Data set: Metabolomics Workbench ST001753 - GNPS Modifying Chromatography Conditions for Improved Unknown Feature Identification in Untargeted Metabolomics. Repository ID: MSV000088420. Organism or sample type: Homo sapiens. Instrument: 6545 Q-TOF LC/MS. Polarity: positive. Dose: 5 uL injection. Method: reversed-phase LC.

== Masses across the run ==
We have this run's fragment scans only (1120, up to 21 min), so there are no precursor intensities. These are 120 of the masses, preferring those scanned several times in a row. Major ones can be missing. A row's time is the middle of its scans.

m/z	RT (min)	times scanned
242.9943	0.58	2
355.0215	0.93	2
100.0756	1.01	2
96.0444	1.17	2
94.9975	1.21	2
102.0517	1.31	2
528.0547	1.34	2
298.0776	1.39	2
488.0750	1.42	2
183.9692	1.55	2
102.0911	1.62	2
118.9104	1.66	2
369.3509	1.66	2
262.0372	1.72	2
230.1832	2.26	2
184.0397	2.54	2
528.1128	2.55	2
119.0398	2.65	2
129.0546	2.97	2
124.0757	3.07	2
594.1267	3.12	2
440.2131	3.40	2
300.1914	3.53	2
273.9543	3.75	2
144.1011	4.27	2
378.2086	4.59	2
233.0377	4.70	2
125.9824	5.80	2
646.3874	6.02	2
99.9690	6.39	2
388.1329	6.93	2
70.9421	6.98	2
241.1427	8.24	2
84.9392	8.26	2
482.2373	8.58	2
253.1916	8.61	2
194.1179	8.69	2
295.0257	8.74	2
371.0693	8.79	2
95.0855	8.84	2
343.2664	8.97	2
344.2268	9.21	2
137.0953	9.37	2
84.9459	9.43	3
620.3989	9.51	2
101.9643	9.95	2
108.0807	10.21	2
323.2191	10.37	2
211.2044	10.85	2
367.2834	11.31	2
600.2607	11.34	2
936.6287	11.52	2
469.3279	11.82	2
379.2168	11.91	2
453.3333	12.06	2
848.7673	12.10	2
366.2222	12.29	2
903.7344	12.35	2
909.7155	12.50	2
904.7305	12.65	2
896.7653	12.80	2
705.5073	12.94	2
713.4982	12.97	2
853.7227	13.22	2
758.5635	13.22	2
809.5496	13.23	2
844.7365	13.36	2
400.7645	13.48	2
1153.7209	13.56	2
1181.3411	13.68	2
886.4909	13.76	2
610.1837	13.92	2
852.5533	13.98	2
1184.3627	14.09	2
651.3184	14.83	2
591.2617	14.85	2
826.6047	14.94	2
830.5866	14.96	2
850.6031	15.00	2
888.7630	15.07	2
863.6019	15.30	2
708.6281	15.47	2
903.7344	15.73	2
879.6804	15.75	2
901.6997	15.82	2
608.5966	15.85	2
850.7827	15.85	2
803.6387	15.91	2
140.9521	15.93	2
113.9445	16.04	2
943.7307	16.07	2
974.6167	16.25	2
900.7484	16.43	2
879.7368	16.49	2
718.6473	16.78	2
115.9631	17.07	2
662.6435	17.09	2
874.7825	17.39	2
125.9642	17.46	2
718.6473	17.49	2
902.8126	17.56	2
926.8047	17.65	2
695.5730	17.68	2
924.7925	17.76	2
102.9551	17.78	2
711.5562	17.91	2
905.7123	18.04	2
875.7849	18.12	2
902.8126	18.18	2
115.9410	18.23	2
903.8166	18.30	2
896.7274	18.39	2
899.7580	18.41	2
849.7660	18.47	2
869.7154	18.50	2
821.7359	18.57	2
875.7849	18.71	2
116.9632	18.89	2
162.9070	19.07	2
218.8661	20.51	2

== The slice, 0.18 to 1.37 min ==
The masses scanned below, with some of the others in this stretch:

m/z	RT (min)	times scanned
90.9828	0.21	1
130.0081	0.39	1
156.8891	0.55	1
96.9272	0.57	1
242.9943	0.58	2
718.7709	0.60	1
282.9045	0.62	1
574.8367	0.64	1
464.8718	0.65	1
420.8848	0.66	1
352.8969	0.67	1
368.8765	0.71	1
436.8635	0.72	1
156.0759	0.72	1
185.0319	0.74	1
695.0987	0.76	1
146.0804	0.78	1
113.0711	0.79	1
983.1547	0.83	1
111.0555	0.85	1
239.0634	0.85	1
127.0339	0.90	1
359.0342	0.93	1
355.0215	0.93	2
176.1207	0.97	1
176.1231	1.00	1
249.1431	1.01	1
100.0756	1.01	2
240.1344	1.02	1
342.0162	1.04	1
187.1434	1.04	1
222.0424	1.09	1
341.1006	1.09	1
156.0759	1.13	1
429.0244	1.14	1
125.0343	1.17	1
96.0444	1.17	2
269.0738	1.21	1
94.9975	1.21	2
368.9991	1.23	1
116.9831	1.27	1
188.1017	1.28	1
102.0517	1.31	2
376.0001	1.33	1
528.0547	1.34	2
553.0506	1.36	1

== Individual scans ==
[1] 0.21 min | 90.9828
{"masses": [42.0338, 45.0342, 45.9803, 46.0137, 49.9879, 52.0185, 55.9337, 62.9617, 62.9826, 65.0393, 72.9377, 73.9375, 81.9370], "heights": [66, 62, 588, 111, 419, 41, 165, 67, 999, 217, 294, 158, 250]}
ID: Likely inorganic or metal-containing ion.

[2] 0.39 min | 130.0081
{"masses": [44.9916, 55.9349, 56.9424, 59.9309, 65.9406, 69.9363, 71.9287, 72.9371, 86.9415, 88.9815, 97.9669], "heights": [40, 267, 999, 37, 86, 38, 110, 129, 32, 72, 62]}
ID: Likely inorganic or metal-containing ion.

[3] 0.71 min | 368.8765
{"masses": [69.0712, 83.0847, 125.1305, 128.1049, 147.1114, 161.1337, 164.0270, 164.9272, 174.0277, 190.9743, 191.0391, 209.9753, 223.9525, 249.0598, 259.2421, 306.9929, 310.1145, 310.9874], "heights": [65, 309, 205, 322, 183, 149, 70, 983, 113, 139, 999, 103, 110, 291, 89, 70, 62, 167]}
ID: Small ions: 83.0847 C6H11+.

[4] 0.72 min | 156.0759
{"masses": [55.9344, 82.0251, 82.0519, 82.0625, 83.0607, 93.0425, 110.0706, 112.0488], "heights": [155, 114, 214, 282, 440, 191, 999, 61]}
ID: Mass differences fit CH2O2 to 110.0706. Small ions: 110.0706 C5H8N3+, 83.0607 C4H7N2+. Often a marker: 110.0706 (histidine immonium); isomers are possible. Tentative formulas, best first: C6H10N3O2+ 0.21. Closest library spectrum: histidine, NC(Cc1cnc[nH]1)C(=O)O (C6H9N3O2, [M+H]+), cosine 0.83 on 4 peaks; too weak to name it.

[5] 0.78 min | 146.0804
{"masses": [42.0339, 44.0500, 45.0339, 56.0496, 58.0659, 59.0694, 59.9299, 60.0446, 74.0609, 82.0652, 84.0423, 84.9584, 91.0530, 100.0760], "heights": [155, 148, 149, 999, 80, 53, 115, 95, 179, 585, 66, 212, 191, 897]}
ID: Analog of Bicine (O=C(O)CN(CCO)CCO); mass difference -18.0106, -H2O. 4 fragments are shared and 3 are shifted. That gives C6H12NO3+. The formula is firmer than the structure.
Peak formulas, by exact mass: 44.0500 C2H6N+ | 45.0339 C2H5O+ | 56.0496 C3H6N+ (loss of C3H6O3) | 58.0659 C3H8N+ (loss of C3H4O3) | 74.0609 C3H8NO+ (loss of C3H4O2) | 82.0652 C5H8N+ (loss of CH2O2 + H2O) | 100.0760 C5H10NO+ (loss of CH2O2)

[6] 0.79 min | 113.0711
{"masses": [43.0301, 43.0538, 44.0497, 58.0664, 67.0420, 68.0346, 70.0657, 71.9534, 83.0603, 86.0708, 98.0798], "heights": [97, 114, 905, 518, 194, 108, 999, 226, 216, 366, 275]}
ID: C5H9N2O+; most likely C5H8N2O as [M+H]+. No structure assigned.
Peak formulas, by exact mass: 43.0538 C3H7+ (loss of C2H2N2O) | 44.0497 C2H6N+ (loss of C3H3NO) | 70.0657 C4H8N+ (loss of HNCO) | 83.0603 C4H7N2+ (loss of CH2O)

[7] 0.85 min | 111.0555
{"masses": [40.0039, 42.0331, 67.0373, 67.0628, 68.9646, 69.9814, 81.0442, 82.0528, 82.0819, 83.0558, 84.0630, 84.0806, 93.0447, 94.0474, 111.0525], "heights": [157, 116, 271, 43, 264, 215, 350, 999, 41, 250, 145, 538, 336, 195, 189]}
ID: C5H7N2O+; most likely C5H6N2O as [M+H]+. No structure assigned.

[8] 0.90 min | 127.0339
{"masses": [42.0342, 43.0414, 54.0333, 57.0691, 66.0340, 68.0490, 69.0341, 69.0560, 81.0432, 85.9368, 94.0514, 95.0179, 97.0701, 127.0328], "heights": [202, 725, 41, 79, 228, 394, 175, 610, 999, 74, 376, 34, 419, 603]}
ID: Small ions: 68.0490 C4H6N+, 66.0340 C4H4N+, 42.0342 C2H4N+.

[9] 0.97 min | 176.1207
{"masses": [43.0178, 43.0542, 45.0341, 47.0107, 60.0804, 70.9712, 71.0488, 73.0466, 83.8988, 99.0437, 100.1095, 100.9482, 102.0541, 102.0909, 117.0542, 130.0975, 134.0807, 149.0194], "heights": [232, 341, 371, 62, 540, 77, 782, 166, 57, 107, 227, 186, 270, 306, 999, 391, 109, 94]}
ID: Small ions: 60.0804 C3H10N+, 43.0542 C3H7+.

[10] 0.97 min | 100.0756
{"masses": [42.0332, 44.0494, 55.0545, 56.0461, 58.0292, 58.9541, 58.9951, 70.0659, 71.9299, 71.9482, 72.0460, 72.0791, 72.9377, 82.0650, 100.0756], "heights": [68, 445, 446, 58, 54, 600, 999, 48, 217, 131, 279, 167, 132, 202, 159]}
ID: C5H10NO+; most likely C5H9NO as [M+H]+. No structure assigned. Much of the strong signal is not assigned to this ion.

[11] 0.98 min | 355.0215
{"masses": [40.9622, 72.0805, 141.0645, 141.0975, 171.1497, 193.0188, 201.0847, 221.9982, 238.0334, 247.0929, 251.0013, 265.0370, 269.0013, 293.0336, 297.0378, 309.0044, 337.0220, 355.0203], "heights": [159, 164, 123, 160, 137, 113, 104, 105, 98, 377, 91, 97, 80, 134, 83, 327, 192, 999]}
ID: Small ions: 72.0805 C4H10N+.

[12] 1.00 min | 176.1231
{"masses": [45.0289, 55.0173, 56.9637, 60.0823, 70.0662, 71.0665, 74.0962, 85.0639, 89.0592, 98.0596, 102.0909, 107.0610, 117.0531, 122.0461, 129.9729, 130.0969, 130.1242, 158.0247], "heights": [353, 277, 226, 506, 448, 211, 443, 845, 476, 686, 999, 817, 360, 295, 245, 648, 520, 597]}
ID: Small ions: 74.0962 C4H12N+, 70.0662 C4H8N+. Often a marker: 70.0662 (proline immonium); isomers are possible.

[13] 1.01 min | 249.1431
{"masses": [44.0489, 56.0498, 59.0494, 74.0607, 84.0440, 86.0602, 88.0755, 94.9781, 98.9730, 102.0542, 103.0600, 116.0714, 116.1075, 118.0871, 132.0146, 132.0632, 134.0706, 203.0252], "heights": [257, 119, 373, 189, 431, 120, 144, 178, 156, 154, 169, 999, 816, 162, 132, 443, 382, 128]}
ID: Small ions: 116.1075 C6H14NO+, 102.0542 C4H8NO2+, 88.0755 C4H10NO+, 86.0602 C4H8NO+, 84.0440 C4H6NO+, 59.0494 C3H7O+, 56.0498 C3H6N+, 44.0489 C2H6N+. Often a marker: 84.0440 (glutamate or glutamine fragment); isomers are possible.

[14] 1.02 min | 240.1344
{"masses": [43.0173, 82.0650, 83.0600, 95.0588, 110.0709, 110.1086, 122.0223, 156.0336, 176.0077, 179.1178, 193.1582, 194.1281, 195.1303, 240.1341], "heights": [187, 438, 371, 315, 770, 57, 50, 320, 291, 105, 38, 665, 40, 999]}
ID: C11H18N3O3+; most likely C11H17N3O3 as [M+H]+. No structure assigned.
Peak formulas, by exact mass: 43.0173 C2H3O+ | 82.0650 C5H8N+ | 83.0600 C4H7N2+ | 110.0709 C5H8N3+ | 179.1178 C10H15N2O+ (loss of CH3NO2) | 194.1281 C10H16N3O+ (loss of CH2O2) | 240.1341 precursor

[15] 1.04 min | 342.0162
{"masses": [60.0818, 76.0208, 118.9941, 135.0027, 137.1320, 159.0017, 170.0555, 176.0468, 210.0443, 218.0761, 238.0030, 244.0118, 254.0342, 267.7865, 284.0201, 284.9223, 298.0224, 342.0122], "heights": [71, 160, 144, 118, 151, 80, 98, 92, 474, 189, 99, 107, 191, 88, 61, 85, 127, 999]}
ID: Small ions: 137.1320 C10H17+, 60.0818 C3H10N+.

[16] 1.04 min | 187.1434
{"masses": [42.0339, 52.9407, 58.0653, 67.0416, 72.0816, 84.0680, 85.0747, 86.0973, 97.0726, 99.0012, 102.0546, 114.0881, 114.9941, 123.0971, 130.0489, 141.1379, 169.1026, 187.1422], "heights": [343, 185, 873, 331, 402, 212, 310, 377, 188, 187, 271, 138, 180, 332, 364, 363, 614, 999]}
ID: Mass differences fit CH2O2 to 141.1379. Small ions: 141.1379 C8H17N2+, 102.0546 C4H8NO2+, 86.0973 C5H12N+, 85.0747 C4H9N2+, 72.0816 C4H10N+, 58.0653 C3H8N+, 42.0339 C2H4N+. Often a marker: 86.0973 (leucine or isoleucine immonium); isomers are possible.

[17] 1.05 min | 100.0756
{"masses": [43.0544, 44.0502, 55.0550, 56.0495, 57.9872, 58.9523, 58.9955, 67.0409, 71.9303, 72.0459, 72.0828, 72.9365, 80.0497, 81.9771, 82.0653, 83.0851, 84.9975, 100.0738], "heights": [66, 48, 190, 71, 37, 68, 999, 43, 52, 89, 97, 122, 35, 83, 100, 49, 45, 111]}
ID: Ion formula C5H10NO+; adduct and structure open. Much of the strong signal is not assigned to this ion.

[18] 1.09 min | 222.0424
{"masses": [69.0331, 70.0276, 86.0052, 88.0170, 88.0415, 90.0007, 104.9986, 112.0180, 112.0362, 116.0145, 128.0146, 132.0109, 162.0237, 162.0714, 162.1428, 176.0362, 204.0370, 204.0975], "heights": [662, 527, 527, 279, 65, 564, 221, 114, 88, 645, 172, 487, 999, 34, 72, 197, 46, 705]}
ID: Mass differences fit CH2O2 to 176.0362, C5H8O4 to 90.0007. Small ions: 70.0276 C3H4NO+.

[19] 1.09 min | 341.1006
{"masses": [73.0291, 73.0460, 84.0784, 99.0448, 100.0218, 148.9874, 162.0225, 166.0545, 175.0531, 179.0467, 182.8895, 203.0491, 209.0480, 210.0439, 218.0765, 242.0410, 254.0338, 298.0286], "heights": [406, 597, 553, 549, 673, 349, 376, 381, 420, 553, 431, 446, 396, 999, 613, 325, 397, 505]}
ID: Mass differences fit C6H10O5 to 179.0467. Small ions: 99.0448 C5H7O2+, 73.0291 C3H5O2+.

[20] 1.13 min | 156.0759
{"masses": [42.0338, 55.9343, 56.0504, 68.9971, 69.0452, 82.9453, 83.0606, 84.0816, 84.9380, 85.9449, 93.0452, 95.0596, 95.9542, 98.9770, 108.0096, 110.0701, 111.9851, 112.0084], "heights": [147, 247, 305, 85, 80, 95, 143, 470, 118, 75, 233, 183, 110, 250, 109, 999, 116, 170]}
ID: C6H10N3O2+; most likely C6H9N3O2 as [M+H]+. No structure assigned. Class: Carboxylic acids and derivatives.
Possible structures for C6H9N3O2 [M+H]+ (probability): histidine, NC(Cc1c[nH]cn1)C(=O)O: 24% | none of these: 76%
Peak formulas, by exact mass: 42.0338 C2H4N+ | 56.0504 C3H6N+ | 68.9971 C3HO2+ (loss of C3H9N3) | 69.0452 C3H5N2+ (loss of C3H5NO2) | 83.0606 C4H7N2+ (loss of C2H3NO2) | 84.0816 C5H10N+ (loss of CN2O2) | 93.0452 C5H5N2+ (loss of CH5NO2) | 95.0596 C5H7N2+ (loss of CH3NO2) | 110.0701 C5H8N3+ (loss of CH2O2)

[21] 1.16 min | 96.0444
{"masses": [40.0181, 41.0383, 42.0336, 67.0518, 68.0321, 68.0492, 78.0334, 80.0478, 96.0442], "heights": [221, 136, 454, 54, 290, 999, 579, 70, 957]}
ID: Tentatively 3-hydroxypyridine, Oc1cccnc1 (C5H5NO, [M+H]+).
Possible structures for C5H5NO [M+H]+ (probability): 3-hydroxypyridine, Oc1cccnc1: 62% | 4-Pyridinol, O=c1cc[nH]cc1: 3% | none of these: 35%
Peak formulas, by exact mass: 40.0181 C2H2N+ (loss of C3H4O) | 41.0383 C3H5+ (loss of C2HNO) | 42.0336 C2H4N+ (loss of C3H2O) | 68.0492 C4H6N+ (loss of CO) | 78.0334 C5H4N+ (loss of H2O) | 96.0442 precursor

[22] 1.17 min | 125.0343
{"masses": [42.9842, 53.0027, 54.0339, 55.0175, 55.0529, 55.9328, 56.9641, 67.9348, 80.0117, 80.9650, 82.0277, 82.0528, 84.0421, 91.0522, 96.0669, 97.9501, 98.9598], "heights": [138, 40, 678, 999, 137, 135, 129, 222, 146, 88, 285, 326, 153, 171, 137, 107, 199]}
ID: C5H5N2O2+; most likely C5H4N2O2 as [M+H]+. No structure assigned.

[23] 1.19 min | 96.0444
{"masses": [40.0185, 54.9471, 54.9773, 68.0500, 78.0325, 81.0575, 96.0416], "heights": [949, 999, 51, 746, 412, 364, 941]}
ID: Mass differences fit CO to 68.0500. Small ions: 68.0500 C4H6N+, 40.0185 C2H2N+.

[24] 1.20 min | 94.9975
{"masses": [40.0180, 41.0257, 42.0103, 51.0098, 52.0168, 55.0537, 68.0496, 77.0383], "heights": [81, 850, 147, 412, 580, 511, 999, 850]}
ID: Small ions: 40.0180 C2H2N+.

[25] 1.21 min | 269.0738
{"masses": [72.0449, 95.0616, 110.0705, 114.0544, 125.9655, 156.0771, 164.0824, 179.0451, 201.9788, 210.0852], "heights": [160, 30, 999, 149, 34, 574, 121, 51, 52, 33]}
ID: Small ions: 114.0544 C5H8NO2+, 72.0449 C3H6NO+.

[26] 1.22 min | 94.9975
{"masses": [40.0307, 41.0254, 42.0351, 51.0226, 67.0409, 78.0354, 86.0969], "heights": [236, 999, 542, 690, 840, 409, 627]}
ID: No confident match or formula.

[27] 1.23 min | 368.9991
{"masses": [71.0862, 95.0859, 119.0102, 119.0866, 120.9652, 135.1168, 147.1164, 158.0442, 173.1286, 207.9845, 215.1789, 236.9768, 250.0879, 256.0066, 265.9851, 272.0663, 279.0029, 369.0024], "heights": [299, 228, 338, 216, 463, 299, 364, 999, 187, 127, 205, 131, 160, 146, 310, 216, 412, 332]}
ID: Small ions: 147.1164 C11H15+, 135.1168 C10H15+, 95.0859 C7H11+, 71.0862 C5H11+.

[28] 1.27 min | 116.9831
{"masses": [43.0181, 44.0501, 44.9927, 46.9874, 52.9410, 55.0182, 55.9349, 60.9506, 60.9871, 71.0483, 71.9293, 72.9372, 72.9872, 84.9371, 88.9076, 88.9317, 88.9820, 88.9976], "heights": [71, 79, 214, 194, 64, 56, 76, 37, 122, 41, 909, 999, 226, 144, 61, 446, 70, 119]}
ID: Unassigned.

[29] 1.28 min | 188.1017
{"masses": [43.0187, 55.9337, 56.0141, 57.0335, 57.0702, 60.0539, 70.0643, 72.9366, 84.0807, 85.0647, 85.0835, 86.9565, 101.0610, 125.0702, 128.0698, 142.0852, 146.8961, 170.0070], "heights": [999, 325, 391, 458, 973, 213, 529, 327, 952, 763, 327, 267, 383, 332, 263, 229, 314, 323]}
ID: Ion formula probably C7H14N3O3+. The call may need more than this one scan.
Possible structures for C7H13N3O3 [M+H]+ (probability): 6-(diaminomethylideneamino)-2-oxohexanoic acid, NC(N)=NCCCCC(=O)C(=O)O: 23% | 5-guanidino-3-methyl-2-oxopentanoic acid, CC(CCNC(=N)N)C(=O)C(=O)O: 6% | none of these: 71%
Peak formulas, by exact mass: 43.0187 C2H3O+ | 56.0141 C2H2NO+ | 57.0335 C3H5O+ | 57.0702 C4H9+ | 70.0643 C4H8N+ | 84.0807 C5H10N+ | 85.0647 C5H9O+ | 125.0702 C6H9N2O+ (loss of CH5NO2) | 128.0698 C6H10NO2+ (loss of CH4N2O)

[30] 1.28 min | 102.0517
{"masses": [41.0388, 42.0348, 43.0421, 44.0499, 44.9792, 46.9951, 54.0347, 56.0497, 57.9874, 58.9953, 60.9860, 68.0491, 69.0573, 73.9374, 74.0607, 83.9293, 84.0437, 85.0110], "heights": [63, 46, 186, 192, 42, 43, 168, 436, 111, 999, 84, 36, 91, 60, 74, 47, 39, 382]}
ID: Small ions: 41.0388 C3H5+.

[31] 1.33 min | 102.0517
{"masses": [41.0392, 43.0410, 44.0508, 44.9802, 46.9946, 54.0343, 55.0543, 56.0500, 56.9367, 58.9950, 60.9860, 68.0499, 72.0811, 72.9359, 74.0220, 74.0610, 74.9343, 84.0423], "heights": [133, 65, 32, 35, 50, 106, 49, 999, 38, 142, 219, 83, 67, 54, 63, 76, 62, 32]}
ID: Small ions: 41.0392 C3H5+.

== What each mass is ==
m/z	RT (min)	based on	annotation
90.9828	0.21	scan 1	probably an inorganic or metal-containing ion
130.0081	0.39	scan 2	probably an inorganic or metal-containing ion
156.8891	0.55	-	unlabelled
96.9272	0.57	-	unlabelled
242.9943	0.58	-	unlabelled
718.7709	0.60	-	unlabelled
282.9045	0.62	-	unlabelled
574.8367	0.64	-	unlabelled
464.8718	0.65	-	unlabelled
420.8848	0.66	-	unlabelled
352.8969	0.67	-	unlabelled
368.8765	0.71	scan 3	unlabelled
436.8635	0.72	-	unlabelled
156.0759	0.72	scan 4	unlabelled
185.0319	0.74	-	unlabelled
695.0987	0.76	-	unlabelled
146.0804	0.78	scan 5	C6H12NO3+
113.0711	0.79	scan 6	probably C5H8N2O [M+H]+
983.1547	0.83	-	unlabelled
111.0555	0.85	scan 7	probably C5H6N2O [M+H]+
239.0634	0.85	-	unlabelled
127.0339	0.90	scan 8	unlabelled
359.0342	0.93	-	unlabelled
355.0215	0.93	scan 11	unlabelled
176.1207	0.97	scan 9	unlabelled
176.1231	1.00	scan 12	unlabelled
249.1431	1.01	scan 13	unlabelled
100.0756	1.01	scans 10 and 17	probably C5H9NO [M+H]+ (the spectrum may be mixed)
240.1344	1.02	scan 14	probably C11H17N3O3 [M+H]+
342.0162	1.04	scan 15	unlabelled
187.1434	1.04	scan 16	unlabelled
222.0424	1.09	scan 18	unlabelled
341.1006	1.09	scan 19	unlabelled
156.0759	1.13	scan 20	probably C6H9N3O2 [M+H]+
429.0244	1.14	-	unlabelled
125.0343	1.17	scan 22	probably C5H4N2O2 [M+H]+
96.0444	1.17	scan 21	tentatively 3-hydroxypyridine, C5H5NO [M+H]+
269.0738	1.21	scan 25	unlabelled
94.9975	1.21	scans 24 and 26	unlabelled
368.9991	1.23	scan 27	unlabelled
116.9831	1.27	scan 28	unlabelled
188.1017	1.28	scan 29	tentatively C7H14N3O3+
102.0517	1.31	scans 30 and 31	unlabelled
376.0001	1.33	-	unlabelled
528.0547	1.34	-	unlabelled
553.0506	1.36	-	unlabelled